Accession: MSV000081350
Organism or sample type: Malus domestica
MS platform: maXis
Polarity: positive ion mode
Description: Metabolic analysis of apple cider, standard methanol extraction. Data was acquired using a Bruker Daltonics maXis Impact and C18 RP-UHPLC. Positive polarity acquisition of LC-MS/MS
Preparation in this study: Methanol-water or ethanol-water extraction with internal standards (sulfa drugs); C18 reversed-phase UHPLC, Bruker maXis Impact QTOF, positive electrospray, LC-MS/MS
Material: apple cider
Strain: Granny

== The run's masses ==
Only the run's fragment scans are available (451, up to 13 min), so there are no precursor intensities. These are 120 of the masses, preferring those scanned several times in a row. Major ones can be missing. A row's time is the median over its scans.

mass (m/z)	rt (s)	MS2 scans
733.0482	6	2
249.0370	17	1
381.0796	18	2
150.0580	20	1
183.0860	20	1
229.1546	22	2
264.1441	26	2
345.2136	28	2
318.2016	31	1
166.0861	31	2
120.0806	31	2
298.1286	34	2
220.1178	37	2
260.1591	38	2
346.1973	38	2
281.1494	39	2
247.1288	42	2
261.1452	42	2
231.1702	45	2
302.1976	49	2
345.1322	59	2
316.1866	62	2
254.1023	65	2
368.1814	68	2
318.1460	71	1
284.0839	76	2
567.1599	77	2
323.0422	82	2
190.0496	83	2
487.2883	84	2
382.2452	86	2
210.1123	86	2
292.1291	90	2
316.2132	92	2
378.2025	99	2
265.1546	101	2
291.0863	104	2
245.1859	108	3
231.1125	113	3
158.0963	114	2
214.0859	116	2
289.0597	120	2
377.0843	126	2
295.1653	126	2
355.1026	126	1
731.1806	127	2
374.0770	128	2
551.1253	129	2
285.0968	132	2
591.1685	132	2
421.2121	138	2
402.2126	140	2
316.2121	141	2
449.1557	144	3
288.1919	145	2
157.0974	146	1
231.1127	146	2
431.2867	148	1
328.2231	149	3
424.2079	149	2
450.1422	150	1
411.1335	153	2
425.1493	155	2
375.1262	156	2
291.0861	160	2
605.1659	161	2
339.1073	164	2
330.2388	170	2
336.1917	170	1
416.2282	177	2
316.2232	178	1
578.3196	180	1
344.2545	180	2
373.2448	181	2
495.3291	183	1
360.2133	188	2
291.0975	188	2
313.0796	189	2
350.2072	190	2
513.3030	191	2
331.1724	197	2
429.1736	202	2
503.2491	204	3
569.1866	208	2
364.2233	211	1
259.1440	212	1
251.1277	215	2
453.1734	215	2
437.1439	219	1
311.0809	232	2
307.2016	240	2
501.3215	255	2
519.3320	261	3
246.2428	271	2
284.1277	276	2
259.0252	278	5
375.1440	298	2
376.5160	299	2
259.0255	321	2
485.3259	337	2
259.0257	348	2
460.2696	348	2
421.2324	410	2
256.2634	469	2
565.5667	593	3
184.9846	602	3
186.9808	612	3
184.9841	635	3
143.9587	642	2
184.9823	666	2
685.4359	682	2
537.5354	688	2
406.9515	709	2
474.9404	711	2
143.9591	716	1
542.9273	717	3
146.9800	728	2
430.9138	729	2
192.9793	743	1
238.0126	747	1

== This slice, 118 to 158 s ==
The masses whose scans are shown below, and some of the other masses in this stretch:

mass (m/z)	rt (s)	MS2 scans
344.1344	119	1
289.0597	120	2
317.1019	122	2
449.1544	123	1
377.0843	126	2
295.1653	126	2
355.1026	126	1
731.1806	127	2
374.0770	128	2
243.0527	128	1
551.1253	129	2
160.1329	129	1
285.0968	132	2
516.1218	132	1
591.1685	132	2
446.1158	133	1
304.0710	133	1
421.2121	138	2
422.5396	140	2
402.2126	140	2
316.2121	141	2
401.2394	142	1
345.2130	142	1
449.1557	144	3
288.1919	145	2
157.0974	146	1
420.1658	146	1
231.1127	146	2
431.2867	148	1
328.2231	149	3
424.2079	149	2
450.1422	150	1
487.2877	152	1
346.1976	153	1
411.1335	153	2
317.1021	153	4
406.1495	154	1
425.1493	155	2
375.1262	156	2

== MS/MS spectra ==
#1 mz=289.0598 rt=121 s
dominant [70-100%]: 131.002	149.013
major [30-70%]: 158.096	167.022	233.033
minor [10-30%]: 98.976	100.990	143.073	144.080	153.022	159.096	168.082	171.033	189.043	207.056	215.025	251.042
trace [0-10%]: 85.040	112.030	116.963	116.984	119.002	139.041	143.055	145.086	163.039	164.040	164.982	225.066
Fragments with one fitting formula: 85.040 C3H5N2O+.

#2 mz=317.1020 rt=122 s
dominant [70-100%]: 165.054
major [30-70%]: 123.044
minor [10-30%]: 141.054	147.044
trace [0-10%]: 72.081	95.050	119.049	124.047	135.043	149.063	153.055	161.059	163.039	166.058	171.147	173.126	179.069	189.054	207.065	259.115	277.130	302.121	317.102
Ion C17H17O6+, likely [M+H]+ of C17H16O6; structure open.
Peaks: 317.102 precursor; 207.065 C11H11O4+; 165.054 C9H9O3+; 161.059 C10H9O2+; 147.044 C9H7O2+; 141.054 C7H9O3+; 123.044 C7H7O2+; 119.049 C8H7O+

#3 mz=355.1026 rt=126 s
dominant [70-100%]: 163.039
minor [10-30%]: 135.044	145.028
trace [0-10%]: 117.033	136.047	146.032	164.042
C16H18O9, seen as [M+H]+. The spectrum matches Chlorogenic Acid, O=C(C=Cc1ccc(O)c(O)c1)OC1CC(O)(C(=O)O)CC(O)C1O (MSI level 2). Alternative with the same formula: Cryptochlorogenic acid (O=C(C=Cc1ccc(O)c(O)c1)OC1C(O)CC(O)(C(=O)O)CC1O). Belongs to Organic oxygen compounds > Organooxygen compounds.
Peaks: 163.039 C9H7O3+; 145.028 C9H5O2+; 135.044 C8H7O2+; 117.033 C8H5O+

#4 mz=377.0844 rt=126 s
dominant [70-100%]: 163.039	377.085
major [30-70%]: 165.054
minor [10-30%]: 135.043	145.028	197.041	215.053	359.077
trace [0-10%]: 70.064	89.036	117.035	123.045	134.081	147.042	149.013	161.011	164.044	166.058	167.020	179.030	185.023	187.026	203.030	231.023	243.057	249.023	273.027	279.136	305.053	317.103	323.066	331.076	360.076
Elutes with scan 3, and the two masses fit one molecule, C16H18O9, as [M+H]+ there and [M+Na]+ here. [M+Na]+ of C16H18O9; best candidate, uncertain: Chlorogenic Acid, O=C(C=Cc1ccc(O)c(O)c1)OC1CC(O)(C(=O)O)CC(O)C1O.
Chance of each structure for C16H18O9 [M+Na]+: 0.67 Chlorogenic Acid, O=C(C=Cc1ccc(O)c(O)c1)OC1CC(O)(C(=O)O)CC(O)C1O; 0.15 Cryptochlorogenic acid, O=C(C=Cc1ccc(O)c(O)c1)OC1C(O)CC(O)(C(=O)O)CC1O; 0.03 1-Caffeoylquinic acid, O=C(C=Cc1ccc(O)c(O)c1)OC1(C(=O)O)CC(O)C(O)C(O)C1; 0.15 none of these
Peaks: 377.085 precursor; 249.023 C8H9O9+; 215.053 C7H12NaO6+; 165.054 C9H9O3+; 163.039 C9H7O3+; 147.042 C7H8NaO2+; 145.028 C9H5O2+; 135.043 C8H7O2+

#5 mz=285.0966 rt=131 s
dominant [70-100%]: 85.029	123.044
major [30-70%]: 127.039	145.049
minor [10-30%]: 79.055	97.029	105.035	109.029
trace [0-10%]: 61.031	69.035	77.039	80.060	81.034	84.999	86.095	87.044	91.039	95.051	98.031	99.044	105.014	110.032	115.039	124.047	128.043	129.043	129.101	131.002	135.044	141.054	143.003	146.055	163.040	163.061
[M+H]+ of C13H16O7; probably Benzoyl-beta-D-glucoside, O=C(OC1OC(CO)C(O)C(O)C1O)c1ccccc1 or a near isomer. Likely class: Organooxygen compounds.
Peaks: 163.061 C6H11O5+; 163.040 C9H7O3+; 145.049 C6H9O4+; 141.054 C7H9O3+; 127.039 C6H7O3+; 123.044 C7H7O2+; 109.029 C6H5O2+; 99.044 C5H7O2+; 97.029 C5H5O2+; 85.029 C4H5O2+; 81.034 C5H5O+; 79.055 C6H7+

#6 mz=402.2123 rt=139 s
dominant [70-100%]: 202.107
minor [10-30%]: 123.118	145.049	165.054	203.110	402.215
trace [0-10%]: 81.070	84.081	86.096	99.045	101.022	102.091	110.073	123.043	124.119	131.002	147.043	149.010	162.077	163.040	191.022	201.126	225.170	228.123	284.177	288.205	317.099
Ion C19H32NO8+, likely [M+H]+ of C19H31NO8; structure open.
Chance of each structure for C19H31NO8 [M+H]+: 0.22 CC1(C)CC(OC(=O)CCC(=O)O)CC(C)(C)N1CCOC(=O)CCC(=O)O (in silico); 0.78 none of these
Peaks: 402.215 precursor; 228.123 C11H18NO4+; 202.107 C9H16NO4+; 165.054 C9H9O3+; 145.049 C6H9O4+; 123.118 C9H15+

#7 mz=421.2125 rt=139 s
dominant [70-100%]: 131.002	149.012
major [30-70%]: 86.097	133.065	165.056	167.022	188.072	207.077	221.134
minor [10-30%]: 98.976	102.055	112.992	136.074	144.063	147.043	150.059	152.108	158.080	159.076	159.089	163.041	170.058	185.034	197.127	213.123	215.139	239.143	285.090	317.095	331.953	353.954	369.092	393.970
Ion C17H33N4O6S+, likely [M+H]+ of C17H32N4O6S; structure open. Likely class: Polypeptides. A better scan would help confirm this.
Peaks: 239.143 C9H23N2O3S+; 215.139 C10H19N2O3+; 213.123 C10H17N2O3+; 207.077 C10H11N2O3+; 159.076 C6H11N2O3+; 158.080 C7H12NO3+; 152.108 C9H14NO+; 150.059 C5H12NO2S+; 147.043 C7H5N3O+•; 136.074 C6H8N4+•; 133.065 C9H9O+; 102.055 C4H8NO2+; 86.097 C5H12N+

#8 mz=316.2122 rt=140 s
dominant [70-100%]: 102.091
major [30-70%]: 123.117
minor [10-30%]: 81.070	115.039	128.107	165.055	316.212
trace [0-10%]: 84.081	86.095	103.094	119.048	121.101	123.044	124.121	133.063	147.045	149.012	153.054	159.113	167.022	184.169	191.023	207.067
Ion C16H30NO5+, likely [M+H]+ of C16H29NO5; structure open. Likely class: Fatty Acyls.
Chance of each structure for C16H29NO5 [M+H]+: 0.11 COC(=O)CCC(=O)OCCN1C(C)(C)CC(O)CC1(C)C; 0.03 CC1(C)CC(OC(=O)CCCC(=O)O)CC(C)(C)N1CCO (in silico); 0.03 COC(=O)CCC(=O)OC1CC(C)(C)N(CCO)C(C)(C)C1 (in silico); 0.83 none of these
Peaks: 316.212 precursor; 165.055 C9H9O3+; 128.107 C7H14NO+; 123.117 C9H15+; 123.044 C7H7O2+; 115.039 C5H7O3+; 102.091 C5H12NO+; 84.081 C5H10N+; 81.070 C6H9+

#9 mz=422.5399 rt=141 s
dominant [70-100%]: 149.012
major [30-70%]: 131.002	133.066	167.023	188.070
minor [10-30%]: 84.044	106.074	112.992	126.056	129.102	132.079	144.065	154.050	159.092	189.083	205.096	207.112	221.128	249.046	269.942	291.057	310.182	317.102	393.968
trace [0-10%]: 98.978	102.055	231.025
Fragments with one fitting formula: 154.050 C7H8NO3+, 144.065 C6H10NO3+, 129.102 C6H13N2O+, 102.055 C4H8NO2+.

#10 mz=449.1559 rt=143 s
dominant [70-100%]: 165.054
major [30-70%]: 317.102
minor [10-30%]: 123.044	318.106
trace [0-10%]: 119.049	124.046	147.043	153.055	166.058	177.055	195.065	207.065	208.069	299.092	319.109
Fragments with one fitting formula: 153.055 C8H9O3+, 123.044 C7H7O2+. Tentative formulas, best first: C21H25N2O9+, score 0.48.

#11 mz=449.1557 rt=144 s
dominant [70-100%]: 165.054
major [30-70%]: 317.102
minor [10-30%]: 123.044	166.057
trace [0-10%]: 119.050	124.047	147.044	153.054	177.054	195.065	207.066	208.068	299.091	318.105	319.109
Tentative formulas, best first: C21H25N2O9+, score 0.67. The first would be C21H24N2O9 as [M+H]+. If C21H25N2O9+: assigned product ions: 317.102 C17H17O6+, 207.066 C11H11O4+, 195.065 C10H11O4+, 165.054 C9H9O3+, 153.054 C8H9O3+, 147.044 C9H7O2+, 123.044 C7H7O2+.

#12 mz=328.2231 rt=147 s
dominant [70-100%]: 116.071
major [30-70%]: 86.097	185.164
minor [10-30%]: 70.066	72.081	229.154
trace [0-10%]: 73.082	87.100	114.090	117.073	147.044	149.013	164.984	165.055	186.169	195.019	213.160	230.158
Ion C16H30N3O4+, likely [M+H]+ of C16H29N3O4; structure open. Likely class: Carboxylic acids and derivatives.
Chance of each structure for C16H29N3O4 [M+H]+: 0.10 Ile-Val-Pro, CCC(C)C(N)C(=O)NC(C(=O)N1CCCC1C(=O)O)C(C)C; 0.08 Val-Ile-Pro, CCC(C)C(NC(=O)C(N)C(C)C)C(=O)N1CCCC1C(=O)O; 0.06 Leu-Val-Pro, CC(C)CC(N)C(=O)NC(C(=O)N1CCCC1C(=O)O)C(C)C; 0.04 Val-Leu-Pro, CC(C)CC(NC(=O)C(N)C(C)C)C(=O)N1CCCC1C(=O)O; 0.72 none of these
Peaks: 229.154 C11H21N2O3+ loss of C5H9NO; 213.160 C11H21N2O2+; 185.164 C10H21N2O+; 147.044 C9H7O2+; 116.071 C5H10NO2+; 86.097 C5H12N+; 72.081 C4H10N+; 70.066 C4H8N+

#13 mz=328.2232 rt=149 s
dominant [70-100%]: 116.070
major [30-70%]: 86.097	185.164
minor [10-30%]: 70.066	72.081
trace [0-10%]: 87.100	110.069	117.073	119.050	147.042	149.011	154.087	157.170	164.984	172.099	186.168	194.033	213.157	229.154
Ion C16H30N3O4+, likely [M+H]+ of C16H29N3O4; structure open. Likely class: Carboxylic acids and derivatives.
Chance of each structure for C16H29N3O4 [M+H]+: 0.10 Ile-Val-Pro, CCC(C)C(N)C(=O)NC(C(=O)N1CCCC1C(=O)O)C(C)C; 0.08 Val-Ile-Pro, CCC(C)C(NC(=O)C(N)C(C)C)C(=O)N1CCCC1C(=O)O; 0.06 Leu-Val-Pro, CC(C)CC(N)C(=O)NC(C(=O)N1CCCC1C(=O)O)C(C)C; 0.04 Val-Leu-Pro, CC(C)CC(NC(=O)C(N)C(C)C)C(=O)N1CCCC1C(=O)O; 0.72 none of these
Peaks: 229.154 C11H21N2O3+ loss of C5H9NO; 185.164 C10H21N2O+; 116.070 C5H10NO2+; 86.097 C5H12N+; 72.081 C4H10N+; 70.066 C4H8N+

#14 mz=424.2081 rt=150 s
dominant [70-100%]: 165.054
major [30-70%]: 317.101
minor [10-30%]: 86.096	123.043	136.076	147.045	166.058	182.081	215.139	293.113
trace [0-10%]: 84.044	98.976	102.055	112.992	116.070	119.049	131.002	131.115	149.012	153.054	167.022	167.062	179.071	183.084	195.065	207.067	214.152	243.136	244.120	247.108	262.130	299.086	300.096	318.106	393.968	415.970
Tentatively Ile-Glu-Tyr, CCC(C)C(N)C(=O)NC(CCC(=O)O)C(=O)NC(Cc1ccc(O)cc1)C(=O)O or a related isomer (C20H29N3O7, [M+H]+). Likely class: Polypeptides.
Chance of each structure for C20H29N3O7 [M+H]+: 0.18 Ile-Glu-Tyr, CCC(C)C(N)C(=O)NC(CCC(=O)O)C(=O)NC(Cc1ccc(O)cc1)C(=O)O; 0.06 Leu-Glu-Tyr, CC(C)CC(N)C(=O)NC(CCC(=O)O)C(=O)NC(Cc1ccc(O)cc1)C(=O)O; 0.76 none of these
Peaks: 317.101 C17H17O6+; 293.113 C14H17N2O5+; 247.108 C13H15N2O3+; 215.139 C10H19N2O3+; 182.081 C9H12NO3+; 165.054 C9H9O3+; 153.054 C8H9O3+; 147.045 C9H7O2+; 136.076 C8H10NO+; 123.043 C7H7O2+; 102.055 C4H8NO2+; 86.096 C5H12N+

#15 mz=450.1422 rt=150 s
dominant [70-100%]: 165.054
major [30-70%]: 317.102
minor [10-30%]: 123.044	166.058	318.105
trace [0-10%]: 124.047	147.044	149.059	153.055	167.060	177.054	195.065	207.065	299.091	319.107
Fragments with one fitting formula: 123.044 C7H7O2+. Tentative formulas, best first: C21H25ClN3O6+, score 0.09.

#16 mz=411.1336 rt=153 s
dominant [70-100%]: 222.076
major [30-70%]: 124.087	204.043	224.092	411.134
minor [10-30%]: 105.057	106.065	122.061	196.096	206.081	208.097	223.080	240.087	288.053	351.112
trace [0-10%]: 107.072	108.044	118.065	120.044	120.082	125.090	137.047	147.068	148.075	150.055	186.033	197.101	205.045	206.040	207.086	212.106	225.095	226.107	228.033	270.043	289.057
Ion C17H23N4O6S+, likely [M+H]+ of C17H22N4O6S; structure open.
Chance of each structure for C17H22N4O6S [M+H]+: 0.11 Cc1cc(C)nc(NS(=O)(=O)c2ccc(NCC(=O)C(O)C(O)CO)cc2)n1 (in silico); 0.89 none of these
Peaks: 411.134 precursor; 351.112 C15H19N4O4S+ loss of C2H4O2; 288.053 C11H14NO6S+; 240.087 C11H14NO5+; 226.107 C11H16NO4+; 224.092 C11H14NO4+; 222.076 C11H12NO4+; 208.097 C11H14NO3+; 206.081 C11H12NO3+; 196.096 C10H14NO3+; 150.055 C8H8NO2+; 124.087 C6H10N3+; 120.082 C8H10N+; 118.065 C8H8N+; 108.044 C6H6NO+; 106.065 C7H8N+; 105.057 C7H7N+•

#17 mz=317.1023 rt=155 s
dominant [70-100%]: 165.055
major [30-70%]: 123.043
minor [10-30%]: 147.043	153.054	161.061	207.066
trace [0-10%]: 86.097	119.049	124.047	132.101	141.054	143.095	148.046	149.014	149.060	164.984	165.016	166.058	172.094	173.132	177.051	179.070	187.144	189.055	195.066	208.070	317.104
Ion C17H17O6+, likely [M+H]+ of C17H16O6; structure open.
Peaks: 317.104 precursor; 207.066 C11H11O4+; 179.070 C10H11O3+; 165.055 C9H9O3+; 153.054 C8H9O3+; 147.043 C9H7O2+; 123.043 C7H7O2+

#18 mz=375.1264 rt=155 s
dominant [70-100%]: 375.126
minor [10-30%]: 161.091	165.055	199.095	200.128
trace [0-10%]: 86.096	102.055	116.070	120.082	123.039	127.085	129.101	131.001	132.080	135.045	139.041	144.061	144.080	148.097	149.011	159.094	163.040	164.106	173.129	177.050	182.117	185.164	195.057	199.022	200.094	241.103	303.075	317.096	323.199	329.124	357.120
Mass differences fit C6H8O6 to 199.095. Fragments with one fitting formula: 148.097 C6H14NO3+, 144.080 C10H10N+, 132.080 C9H10N+, 116.070 C5H10NO2+, 102.055 C4H8NO2+, 86.096 C5H12N+. Possible markers: 86.096 (leucine or isoleucine immonium).

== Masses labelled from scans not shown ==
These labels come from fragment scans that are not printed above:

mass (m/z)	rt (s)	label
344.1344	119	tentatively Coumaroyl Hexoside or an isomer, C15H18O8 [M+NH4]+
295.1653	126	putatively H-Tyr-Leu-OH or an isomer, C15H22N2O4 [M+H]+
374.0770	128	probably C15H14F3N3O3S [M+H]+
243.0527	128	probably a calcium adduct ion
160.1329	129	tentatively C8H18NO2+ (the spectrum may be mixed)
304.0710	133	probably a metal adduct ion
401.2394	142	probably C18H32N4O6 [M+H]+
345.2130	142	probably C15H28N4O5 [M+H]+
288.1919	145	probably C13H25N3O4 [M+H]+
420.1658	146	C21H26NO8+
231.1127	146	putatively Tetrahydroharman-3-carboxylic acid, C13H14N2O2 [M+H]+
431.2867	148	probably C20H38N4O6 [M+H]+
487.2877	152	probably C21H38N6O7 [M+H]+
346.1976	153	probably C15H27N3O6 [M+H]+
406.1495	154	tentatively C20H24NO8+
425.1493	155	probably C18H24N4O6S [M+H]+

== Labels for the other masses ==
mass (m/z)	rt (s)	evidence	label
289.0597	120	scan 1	unlabelled
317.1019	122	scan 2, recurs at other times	probably C17H16O6 [M+H]+ (perhaps background, or a peak's tail)
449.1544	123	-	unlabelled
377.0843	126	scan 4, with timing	probably [M+Na]+ of the molecule that gives 355.1026 (putatively Chlorogenic Acid or an isomer)
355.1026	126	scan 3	putatively Chlorogenic Acid or an isomer, C16H18O9 [M+H]+
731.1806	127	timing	probably [2M+Na]+ of the molecule that gives 355.1026 (putatively Chlorogenic Acid or an isomer)
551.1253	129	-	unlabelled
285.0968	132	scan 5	likely Benzoyl-beta-D-glucoside or an isomer, C13H16O7 [M+H]+
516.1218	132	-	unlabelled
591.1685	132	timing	probably [2M+Na]+ of the molecule that gives 285.0968 (likely Benzoyl-beta-D-glucoside or an isomer)
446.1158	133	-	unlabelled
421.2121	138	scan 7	probably C17H32N4O6S [M+H]+
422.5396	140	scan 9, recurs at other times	unlabelled (perhaps background, or a peak's tail)
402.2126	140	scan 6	probably C19H31NO8 [M+H]+
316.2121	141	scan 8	probably C16H29NO5 [M+H]+
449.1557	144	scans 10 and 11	unlabelled
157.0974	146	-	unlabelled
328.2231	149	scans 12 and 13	probably C16H29N3O4 [M+H]+
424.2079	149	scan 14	tentatively Ile-Glu-Tyr or an isomer, C20H29N3O7 [M+H]+
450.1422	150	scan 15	unlabelled
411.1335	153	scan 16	probably C17H22N4O6S [M+H]+
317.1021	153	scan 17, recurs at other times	probably C17H16O6 [M+H]+ (perhaps background, or a peak's tail)
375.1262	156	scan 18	unlabelled

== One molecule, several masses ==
- At 126 s, 3 masses probably come from one molecule, putatively Chlorogenic Acid or an isomer (C16H18O9): 355.1026 [M+H]+, 377.0843 [M+Na]+ and 731.1806 [2M+Na]+.
- At 132 s, 2 masses probably come from one molecule, likely Benzoyl-beta-D-glucoside or an isomer (C13H16O7): 285.0968 [M+H]+ and 591.1685 [2M+Na]+.